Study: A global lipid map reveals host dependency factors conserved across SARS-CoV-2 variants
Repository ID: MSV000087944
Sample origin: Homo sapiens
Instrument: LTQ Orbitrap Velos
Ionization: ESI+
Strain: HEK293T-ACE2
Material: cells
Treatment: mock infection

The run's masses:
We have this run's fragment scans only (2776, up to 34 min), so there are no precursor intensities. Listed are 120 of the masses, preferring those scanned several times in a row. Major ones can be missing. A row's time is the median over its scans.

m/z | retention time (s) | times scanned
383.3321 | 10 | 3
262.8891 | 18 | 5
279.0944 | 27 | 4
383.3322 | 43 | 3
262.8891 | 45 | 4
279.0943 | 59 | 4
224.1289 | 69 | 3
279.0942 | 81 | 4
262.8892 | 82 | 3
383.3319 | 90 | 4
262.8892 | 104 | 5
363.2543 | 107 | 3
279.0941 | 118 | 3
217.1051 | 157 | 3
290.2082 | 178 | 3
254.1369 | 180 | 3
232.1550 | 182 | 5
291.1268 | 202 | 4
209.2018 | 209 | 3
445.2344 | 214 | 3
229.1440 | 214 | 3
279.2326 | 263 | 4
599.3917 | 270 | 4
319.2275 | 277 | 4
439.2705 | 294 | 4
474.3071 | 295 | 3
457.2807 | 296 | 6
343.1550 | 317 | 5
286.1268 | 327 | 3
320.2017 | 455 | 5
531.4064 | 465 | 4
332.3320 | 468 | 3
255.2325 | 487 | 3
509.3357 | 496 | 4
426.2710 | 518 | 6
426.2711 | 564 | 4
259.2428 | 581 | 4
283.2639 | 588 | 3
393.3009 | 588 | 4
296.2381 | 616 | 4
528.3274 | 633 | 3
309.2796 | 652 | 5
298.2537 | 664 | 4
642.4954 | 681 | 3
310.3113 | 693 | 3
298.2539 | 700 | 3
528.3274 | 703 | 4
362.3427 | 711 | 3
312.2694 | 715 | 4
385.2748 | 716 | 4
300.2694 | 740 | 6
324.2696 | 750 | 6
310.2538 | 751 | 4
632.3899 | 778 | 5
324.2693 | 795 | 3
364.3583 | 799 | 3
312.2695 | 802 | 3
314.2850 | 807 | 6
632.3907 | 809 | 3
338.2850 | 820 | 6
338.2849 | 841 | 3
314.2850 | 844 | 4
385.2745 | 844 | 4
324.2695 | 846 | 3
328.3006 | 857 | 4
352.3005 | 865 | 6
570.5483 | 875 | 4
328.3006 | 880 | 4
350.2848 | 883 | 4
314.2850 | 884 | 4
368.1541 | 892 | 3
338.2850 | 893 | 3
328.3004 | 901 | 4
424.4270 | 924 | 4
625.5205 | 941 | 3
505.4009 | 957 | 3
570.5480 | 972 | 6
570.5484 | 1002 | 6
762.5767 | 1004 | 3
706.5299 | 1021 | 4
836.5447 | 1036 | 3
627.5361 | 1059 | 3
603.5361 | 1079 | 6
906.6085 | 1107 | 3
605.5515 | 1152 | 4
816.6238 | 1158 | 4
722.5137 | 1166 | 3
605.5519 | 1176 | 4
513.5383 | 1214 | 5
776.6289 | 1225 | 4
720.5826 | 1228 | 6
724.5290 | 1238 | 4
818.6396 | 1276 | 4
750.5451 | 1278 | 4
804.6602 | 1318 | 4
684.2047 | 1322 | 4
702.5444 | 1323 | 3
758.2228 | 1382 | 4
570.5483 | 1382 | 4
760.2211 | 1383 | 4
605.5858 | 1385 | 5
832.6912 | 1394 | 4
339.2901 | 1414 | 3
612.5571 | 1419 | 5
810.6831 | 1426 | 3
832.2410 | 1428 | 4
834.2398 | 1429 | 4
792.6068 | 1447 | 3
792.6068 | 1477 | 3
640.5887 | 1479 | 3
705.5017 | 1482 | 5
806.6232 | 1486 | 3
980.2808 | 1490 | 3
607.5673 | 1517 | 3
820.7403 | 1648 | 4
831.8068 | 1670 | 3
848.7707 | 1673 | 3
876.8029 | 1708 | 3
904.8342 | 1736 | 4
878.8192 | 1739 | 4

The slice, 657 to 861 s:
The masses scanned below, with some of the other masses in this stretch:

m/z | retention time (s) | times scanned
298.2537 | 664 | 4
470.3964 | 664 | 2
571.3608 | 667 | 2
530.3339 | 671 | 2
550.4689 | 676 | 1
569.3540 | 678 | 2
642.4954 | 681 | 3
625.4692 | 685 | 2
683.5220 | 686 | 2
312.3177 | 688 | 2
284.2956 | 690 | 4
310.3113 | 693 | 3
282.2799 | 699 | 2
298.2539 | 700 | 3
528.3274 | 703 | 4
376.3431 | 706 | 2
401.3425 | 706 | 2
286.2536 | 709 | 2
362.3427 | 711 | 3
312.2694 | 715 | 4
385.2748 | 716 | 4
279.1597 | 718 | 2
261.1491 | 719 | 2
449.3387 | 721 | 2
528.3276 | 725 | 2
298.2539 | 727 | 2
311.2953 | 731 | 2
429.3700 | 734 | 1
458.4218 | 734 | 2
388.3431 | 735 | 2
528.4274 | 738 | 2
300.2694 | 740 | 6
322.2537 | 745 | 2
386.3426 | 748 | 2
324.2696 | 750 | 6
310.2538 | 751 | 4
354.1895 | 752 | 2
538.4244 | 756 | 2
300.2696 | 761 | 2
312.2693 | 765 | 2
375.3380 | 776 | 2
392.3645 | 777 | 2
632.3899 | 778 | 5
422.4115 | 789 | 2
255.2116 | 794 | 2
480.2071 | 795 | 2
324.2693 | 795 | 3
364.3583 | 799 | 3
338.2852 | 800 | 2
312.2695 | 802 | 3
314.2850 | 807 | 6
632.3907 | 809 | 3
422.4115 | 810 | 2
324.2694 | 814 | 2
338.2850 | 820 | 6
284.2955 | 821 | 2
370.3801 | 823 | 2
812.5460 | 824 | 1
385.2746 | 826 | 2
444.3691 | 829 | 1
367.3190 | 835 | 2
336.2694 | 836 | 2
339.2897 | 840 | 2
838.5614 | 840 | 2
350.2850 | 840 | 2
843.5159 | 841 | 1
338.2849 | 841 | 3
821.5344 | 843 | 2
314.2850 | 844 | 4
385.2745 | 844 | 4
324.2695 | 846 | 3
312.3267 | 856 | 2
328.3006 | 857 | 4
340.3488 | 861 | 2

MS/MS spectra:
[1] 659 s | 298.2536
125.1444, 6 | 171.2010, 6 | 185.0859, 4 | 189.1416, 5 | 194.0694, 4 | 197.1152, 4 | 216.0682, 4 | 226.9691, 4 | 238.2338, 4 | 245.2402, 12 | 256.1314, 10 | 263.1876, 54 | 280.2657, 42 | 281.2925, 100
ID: Tentative composition C21H32N+. This scan alone may not settle the call. Some main peaks are unassigned, so the spectrum may be mixed.

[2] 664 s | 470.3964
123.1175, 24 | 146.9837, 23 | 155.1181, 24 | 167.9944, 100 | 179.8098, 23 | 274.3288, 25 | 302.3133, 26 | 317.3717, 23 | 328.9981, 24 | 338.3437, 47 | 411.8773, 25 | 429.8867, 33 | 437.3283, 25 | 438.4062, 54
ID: Small ions: 155.1181 C8H15N2O+, 123.1175 C9H15+. No confident formula. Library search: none.

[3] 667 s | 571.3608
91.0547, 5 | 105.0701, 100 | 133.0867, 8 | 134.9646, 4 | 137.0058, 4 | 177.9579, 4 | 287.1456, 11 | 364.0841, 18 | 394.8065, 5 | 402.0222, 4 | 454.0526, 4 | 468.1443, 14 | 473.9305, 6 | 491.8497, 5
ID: Small ions: 133.0867 C6H13O3+, 105.0701 C8H9+. Candidate ion formulas, none certain: C29H51N2O9+ 0.15. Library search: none.

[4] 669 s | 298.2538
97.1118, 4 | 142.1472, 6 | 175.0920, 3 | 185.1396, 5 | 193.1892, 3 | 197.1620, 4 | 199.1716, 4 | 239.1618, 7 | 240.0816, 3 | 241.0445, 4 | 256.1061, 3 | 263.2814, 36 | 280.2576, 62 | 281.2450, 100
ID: Tentative composition C21H32N+. This scan alone may not settle the call. Some main peaks are unassigned, so the spectrum may be mixed.

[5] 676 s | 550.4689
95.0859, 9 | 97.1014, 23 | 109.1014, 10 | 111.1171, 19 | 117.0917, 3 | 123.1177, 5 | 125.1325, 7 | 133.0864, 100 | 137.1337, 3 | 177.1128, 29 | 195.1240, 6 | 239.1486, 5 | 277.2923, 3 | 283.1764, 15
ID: Likely formula C30H60O7 ([M+NH4]+, ion C30H64NO7+). Confidence 0.98. Class: Organooxygen compounds.
Structure candidates for C30H60O7 [M+NH4]+, most likely first:
  CCCCCCCCC=CCCCCCCCCOCCOCCOCCOCCOCCOCCO, p=0.48
  other, p=0.52
Annotated peaks:
  95.0859 C7H11+
  97.1014 C7H13+
  109.1014 C8H13+
  111.1171 C8H15+
  123.1177 C9H15+
  125.1325 C9H17+
  195.1240 C8H19O5+
  283.1764 C12H27O7+

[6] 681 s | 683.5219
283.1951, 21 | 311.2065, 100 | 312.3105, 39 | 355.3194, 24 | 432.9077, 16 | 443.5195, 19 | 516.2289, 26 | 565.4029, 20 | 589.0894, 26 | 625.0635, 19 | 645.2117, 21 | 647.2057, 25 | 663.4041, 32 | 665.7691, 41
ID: Composition C38H71N2O8+; not identified further. This ion alone may not settle the call.

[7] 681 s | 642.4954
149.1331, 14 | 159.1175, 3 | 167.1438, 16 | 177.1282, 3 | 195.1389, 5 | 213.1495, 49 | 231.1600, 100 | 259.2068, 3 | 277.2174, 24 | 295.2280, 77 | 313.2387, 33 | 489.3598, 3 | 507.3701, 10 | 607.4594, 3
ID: Likely formula C36H64O8 ([M+NH4]+, ion C36H68NO8+). Confidence 0.93.
Annotated peaks:
  149.1331 C11H17+
  167.1438 C11H19O+
  195.1389 C12H19O2+
  213.1495 C12H21O3+
  231.1600 C12H23O4+
  277.2174 C18H29O2+
  295.2280 C18H31O3+
  313.2387 C18H33O4+

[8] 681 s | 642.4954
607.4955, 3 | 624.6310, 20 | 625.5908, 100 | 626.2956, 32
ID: Composition C36H68NO8+; not identified further. This scan alone may not settle the call. Some main peaks are unassigned, so the spectrum may be mixed.

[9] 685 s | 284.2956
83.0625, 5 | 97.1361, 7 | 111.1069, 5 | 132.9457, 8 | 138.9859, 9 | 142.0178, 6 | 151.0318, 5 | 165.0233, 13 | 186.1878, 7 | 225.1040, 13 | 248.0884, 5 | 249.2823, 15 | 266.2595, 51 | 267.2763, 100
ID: Tentative composition C18H38NO+. Some main peaks are unassigned, so the spectrum may be mixed.

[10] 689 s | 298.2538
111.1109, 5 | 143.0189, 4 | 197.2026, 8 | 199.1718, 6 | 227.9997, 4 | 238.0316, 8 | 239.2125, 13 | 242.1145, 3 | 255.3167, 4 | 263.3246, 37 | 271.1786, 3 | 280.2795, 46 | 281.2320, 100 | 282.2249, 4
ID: Tentative composition C21H32N+. This scan alone may not settle the call. Some main peaks are unassigned, so the spectrum may be mixed.

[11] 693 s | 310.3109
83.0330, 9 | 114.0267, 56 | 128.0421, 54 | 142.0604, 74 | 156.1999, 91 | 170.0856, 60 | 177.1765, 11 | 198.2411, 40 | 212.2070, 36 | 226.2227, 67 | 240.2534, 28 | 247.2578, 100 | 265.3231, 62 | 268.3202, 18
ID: Tentative composition C20H40NO+. This scan alone may not settle the call. Some main peaks are unassigned, so the spectrum may be mixed.

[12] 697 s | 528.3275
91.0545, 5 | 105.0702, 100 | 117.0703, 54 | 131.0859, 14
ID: Candidate ion formulas, none certain: C38H42NO+ 0.79. If right, neutral C38H41NO, [M+H]+. If C38H42NO+: peaks explained: 131.0859 C10H11+, 117.0703 C9H9+, 105.0702 C8H9+, 91.0545 C7H7+. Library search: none.

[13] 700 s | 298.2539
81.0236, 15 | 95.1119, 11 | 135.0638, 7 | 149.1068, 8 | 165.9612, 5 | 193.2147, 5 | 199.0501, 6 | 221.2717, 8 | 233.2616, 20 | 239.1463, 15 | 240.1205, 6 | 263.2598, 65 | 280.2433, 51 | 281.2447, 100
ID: Tentative composition C21H32N+. This scan alone may not settle the call. Some main peaks are unassigned, so the spectrum may be mixed.

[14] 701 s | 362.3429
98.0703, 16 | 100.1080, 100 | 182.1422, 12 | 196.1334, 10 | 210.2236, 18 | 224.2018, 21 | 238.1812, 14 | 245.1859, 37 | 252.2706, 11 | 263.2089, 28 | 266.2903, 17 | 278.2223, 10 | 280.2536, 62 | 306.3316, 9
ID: Tentative composition C24H44NO+. Some main peaks are unassigned, so the spectrum may be mixed.

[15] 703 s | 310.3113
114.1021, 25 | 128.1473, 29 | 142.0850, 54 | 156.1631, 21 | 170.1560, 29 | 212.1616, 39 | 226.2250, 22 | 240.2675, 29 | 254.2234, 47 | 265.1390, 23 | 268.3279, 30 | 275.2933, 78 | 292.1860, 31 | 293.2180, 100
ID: Composition C20H40NO+; not identified further. This scan alone may not settle the call. Some main peaks are unassigned, so the spectrum may be mixed.

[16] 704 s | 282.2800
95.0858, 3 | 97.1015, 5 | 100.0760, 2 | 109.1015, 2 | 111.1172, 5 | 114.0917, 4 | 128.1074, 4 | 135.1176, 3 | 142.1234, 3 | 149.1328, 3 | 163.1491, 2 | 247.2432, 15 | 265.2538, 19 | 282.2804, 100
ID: Tentatively the lipid FA 18:1 amide (C18H35NO, [M+H]+). Confidence 0.61.
Annotated peaks:
  95.0858 C7H11+
  97.1015 C7H13+
  100.0760 C5H10NO+
  109.1015 C8H13+
  111.1172 C8H15+
  114.0917 C6H12NO+
  128.1074 C7H14NO+
  135.1176 C10H15+
  142.1234 C8H16NO+
  149.1328 C11H17+
  247.2432 C18H31+ (H2O + NH3 lost)
  265.2538 C18H33O+ (NH3 lost)
  282.2804 precursor

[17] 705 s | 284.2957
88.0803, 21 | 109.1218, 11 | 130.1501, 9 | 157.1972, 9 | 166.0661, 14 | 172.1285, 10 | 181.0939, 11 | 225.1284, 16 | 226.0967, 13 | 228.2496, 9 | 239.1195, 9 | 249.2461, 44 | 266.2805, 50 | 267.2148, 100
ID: Tentative composition C18H38NO+. Some main peaks are unassigned, so the spectrum may be mixed.

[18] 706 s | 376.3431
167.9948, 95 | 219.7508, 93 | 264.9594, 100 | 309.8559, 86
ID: Tentative composition C21H46NO4+. This scan alone may not settle the call.

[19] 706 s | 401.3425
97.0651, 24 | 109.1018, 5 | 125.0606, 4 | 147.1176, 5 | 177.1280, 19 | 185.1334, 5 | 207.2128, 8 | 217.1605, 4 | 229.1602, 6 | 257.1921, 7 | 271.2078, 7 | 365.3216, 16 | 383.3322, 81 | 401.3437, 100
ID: [M+H]+ of C27H44O2; probably 7-alpha-hydroxy-4-cholesten-3-one, CC(C)CCCC(C)C1CCC2C3C(O)CC4=CC(=O)CCC4(C)C3CCC12C or a near isomer. Confidence 0.72. Class: Steroids and steroid derivatives.
Structure candidates for C27H44O2 [M+H]+, most likely first:
  7-alpha-hydroxy-4-cholesten-3-one, CC(C)CCCC(C)C1CCC2C3C(O)CC4=CC(=O)CCC4(C)C3CCC12C, p=0.45
  CC(C)CCCC(C)C1CC(O)C2C3CC=C4CC(=O)CCC4(C)C3CCC12C, p=0.15
  CC(C)CCCC(C)C1CCC2C3=C(CCC21C)C1(C)CCC(=O)CC1C(O)C3 (in silico), p=0.03
  CC(C)CCCC(C)C1CCC2C3=CCC4(O)CC(=O)CCC4(C)C3CCC21C (in silico), p=0.03
  other, p=0.34
Annotated peaks:
  97.0651 C6H9O+
  109.1018 C8H13+
  125.0606 C7H9O2+
  147.1176 C11H15+
  177.1280 C12H17O+
  185.1334 C14H17+
  229.1602 C16H21O+
  365.3216 C27H41+ (2 H2O lost)
  383.3322 C27H43O+ (H2O lost)
  401.3437 precursor

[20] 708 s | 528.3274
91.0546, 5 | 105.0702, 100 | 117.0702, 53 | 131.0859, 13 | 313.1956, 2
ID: Candidate ion formulas, none certain: C38H42NO+ 0.81. If right, neutral C38H41NO, [M+H]+. If C38H42NO+: assigned product ions: 131.0859 C10H11+, 117.0702 C9H9+, 105.0702 C8H9+, 91.0546 C7H7+. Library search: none.

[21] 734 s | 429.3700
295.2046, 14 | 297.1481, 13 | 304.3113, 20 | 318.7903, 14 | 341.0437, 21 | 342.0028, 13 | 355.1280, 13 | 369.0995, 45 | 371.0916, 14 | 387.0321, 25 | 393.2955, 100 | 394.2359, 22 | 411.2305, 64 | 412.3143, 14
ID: Tentative composition C24H49N2O4+. This ion alone may not settle the call. Some main peaks are unassigned, so the spectrum may be mixed.

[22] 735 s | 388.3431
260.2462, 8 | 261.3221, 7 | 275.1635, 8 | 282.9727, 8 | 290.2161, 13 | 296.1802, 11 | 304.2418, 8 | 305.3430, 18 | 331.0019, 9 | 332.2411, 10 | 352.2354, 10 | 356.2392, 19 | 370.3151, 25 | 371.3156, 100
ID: Composition C22H46NO4+; not identified further. Confidence 0.95. Class: Fatty Acyls.
Structure candidates for C22H42O4 [M+NH4]+, most likely first:
  Docosanedioate, O=C(O)CCCCCCCCCCCCCCCCCCCCC(=O)O, p=0.46
  4-octadecoxy-4-oxobutanoic acid, CCCCCCCCCCCCCCCCCCOC(=O)CCC(=O)O, p=0.07
  other, p=0.47
Annotated peaks:
  371.3156 C22H43O4+ (NH3 lost)

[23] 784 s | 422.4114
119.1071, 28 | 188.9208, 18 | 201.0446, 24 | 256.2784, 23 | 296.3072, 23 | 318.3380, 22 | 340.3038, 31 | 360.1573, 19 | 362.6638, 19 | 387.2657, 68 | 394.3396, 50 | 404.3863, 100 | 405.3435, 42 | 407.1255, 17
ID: Small ions: 119.1071 C6H15O2+. No confident formula. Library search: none.

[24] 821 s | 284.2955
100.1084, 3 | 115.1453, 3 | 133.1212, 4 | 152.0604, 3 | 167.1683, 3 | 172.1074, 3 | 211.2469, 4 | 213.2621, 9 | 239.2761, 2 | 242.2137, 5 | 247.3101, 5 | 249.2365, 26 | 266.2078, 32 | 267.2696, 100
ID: Composition C18H38NO+; not identified further. Confidence 0.99.
Annotated peaks:
  267.2696 C18H35O+ (NH3 lost)

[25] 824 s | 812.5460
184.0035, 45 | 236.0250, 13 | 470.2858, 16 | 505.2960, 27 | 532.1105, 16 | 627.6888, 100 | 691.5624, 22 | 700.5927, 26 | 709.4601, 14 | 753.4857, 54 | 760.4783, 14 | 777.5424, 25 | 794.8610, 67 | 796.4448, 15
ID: Tentative composition C44H79NO10P+. Some main peaks are unassigned, so the spectrum may be mixed.

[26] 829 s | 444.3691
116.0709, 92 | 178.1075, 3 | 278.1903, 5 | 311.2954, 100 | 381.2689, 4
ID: Likely formula C25H49NO5 ([M+H]+, ion C25H50NO5+). Confidence 0.96.
Annotated peaks:
  116.0709 C5H10NO2+
  311.2954 C20H39O2+

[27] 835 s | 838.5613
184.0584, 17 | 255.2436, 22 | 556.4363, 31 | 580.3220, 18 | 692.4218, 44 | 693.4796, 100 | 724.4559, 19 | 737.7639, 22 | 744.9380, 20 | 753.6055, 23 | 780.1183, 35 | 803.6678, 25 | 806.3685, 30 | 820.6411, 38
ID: Tentative composition C46H81NO10P+. This scan alone may not settle the call.

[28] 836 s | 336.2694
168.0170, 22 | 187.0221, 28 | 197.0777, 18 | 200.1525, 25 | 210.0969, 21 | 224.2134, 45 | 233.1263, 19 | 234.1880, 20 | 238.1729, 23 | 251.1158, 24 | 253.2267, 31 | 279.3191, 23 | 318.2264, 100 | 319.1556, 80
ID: Composition C24H34N+; not identified further. This scan alone may not settle the call. Some main peaks are unassigned, so the spectrum may be mixed.

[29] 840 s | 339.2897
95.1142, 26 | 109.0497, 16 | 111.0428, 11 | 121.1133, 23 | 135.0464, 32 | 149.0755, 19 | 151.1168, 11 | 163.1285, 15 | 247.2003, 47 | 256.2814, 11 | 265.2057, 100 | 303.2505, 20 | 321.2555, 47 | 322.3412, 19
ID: Composition C21H39O3+; not identified further. This scan alone may not settle the call. Some main peaks are unassigned, so the spectrum may be mixed.

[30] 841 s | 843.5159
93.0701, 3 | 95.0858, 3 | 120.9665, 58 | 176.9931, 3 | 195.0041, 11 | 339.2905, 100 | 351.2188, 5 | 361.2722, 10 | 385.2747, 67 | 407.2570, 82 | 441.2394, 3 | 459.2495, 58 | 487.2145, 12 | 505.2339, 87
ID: Tentative composition C46H77NaO10P+.
Annotated peaks:
  195.0041 C3H9NaO6P+
  339.2905 C21H39O3+
  351.2188 C20H31O5+
  361.2722 C21H38NaO3+
  385.2747 C25H37O3+
  459.2495 C21H41NaO7P+
  505.2339 C25H39NaO7P+

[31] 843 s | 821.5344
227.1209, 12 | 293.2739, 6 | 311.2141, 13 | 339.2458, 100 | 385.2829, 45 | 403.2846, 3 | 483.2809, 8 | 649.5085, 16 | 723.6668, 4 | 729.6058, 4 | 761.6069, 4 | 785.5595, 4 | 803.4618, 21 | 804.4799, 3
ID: Likely formula C46H77O10P ([M+H]+, ion C46H78O10P+). This scan alone may not settle the call. Confidence 0.71.

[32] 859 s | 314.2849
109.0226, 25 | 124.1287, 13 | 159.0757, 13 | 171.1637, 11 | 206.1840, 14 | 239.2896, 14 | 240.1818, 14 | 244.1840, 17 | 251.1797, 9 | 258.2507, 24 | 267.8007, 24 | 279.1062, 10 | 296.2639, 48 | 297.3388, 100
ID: Tentative composition C22H36N+. May be an in-source fragment. Some main peaks are unassigned, so the spectrum may be mixed.

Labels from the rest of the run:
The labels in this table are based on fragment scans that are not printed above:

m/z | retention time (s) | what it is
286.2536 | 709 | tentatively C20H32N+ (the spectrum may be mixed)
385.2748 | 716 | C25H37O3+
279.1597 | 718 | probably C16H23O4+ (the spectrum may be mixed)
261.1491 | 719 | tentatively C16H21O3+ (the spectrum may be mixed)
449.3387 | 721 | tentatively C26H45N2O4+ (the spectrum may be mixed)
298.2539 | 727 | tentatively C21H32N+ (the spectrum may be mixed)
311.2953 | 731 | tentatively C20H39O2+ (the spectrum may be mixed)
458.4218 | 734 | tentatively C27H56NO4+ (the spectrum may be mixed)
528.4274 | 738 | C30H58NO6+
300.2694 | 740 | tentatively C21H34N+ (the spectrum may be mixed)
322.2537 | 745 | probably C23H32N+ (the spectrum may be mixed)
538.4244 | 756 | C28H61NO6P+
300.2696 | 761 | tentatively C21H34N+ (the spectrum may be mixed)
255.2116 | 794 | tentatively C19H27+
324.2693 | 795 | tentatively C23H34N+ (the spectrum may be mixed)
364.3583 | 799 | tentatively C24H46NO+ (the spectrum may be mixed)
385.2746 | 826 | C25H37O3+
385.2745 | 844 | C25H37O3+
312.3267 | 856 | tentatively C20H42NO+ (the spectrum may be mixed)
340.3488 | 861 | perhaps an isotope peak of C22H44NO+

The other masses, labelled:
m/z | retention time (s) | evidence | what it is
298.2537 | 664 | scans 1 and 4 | tentatively C21H32N+ (the spectrum may be mixed)
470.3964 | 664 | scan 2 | not assigned
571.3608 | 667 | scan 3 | not assigned
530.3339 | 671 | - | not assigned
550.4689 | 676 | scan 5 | probably C30H60O7 [M+NH4]+
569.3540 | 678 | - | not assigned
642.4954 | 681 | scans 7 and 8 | probably C36H64O8 [M+NH4]+
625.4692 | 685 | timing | probably [M+H]+ of the molecule that gives 642.4954 (C36H64O8)
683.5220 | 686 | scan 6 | probably C38H71N2O8+
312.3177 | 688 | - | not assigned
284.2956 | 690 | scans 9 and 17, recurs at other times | tentatively C18H38NO+ (the spectrum may be mixed) (perhaps background, or a peak's tail)
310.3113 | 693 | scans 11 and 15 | tentatively C20H40NO+ (the spectrum may be mixed)
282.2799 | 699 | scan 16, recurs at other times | tentatively FA 18:1 amide, C18H35NO [M+H]+, usually a lab contaminant (perhaps background, or a peak's tail)
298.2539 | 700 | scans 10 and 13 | tentatively C21H32N+ (the spectrum may be mixed)
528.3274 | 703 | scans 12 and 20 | not assigned
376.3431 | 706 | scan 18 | tentatively C21H46NO4+
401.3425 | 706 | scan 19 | likely 7-alpha-hydroxy-4-cholesten-3-one or an isomer, C27H44O2 [M+H]+
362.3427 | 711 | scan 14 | tentatively C24H44NO+ (the spectrum may be mixed)
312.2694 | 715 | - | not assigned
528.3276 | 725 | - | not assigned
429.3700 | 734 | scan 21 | tentatively C24H49N2O4+ (the spectrum may be mixed)
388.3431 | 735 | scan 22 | C22H46NO4+
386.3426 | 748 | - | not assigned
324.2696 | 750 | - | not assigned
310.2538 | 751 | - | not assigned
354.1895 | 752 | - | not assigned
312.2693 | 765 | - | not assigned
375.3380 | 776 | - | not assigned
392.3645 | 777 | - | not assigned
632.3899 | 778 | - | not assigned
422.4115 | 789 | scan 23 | not assigned
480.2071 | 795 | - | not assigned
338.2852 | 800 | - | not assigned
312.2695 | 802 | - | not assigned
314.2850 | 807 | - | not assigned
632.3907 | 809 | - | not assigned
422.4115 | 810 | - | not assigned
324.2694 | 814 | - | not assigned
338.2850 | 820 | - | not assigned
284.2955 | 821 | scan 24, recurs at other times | C18H38NO+ (perhaps background, or a peak's tail)
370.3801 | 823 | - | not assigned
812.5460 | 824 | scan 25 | tentatively C44H79NO10P+ (the spectrum may be mixed)
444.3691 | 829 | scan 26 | probably C25H49NO5 [M+H]+
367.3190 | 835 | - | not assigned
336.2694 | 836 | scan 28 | probably C24H34N+ (the spectrum may be mixed)
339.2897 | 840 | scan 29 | probably C21H39O3+ (the spectrum may be mixed)
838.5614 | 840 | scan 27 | tentatively C46H81NO10P+
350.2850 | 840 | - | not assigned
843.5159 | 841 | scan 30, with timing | probably [M+Na]+ of the molecule that gives 821.5344 (C46H77O10P)
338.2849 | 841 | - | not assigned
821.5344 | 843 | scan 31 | probably C46H77O10P [M+H]+
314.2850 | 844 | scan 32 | tentatively C22H36N+ (the spectrum may be mixed)
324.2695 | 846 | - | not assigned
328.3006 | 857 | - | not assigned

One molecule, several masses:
- At 681 s, 2 masses probably come from one molecule, C36H64O8: 642.4954 [M+NH4]+ and 625.4692 [M+H]+.
- At 843 s, 2 masses probably come from one molecule, C46H77O10P: 821.5344 [M+H]+ and 843.5159 [M+Na]+.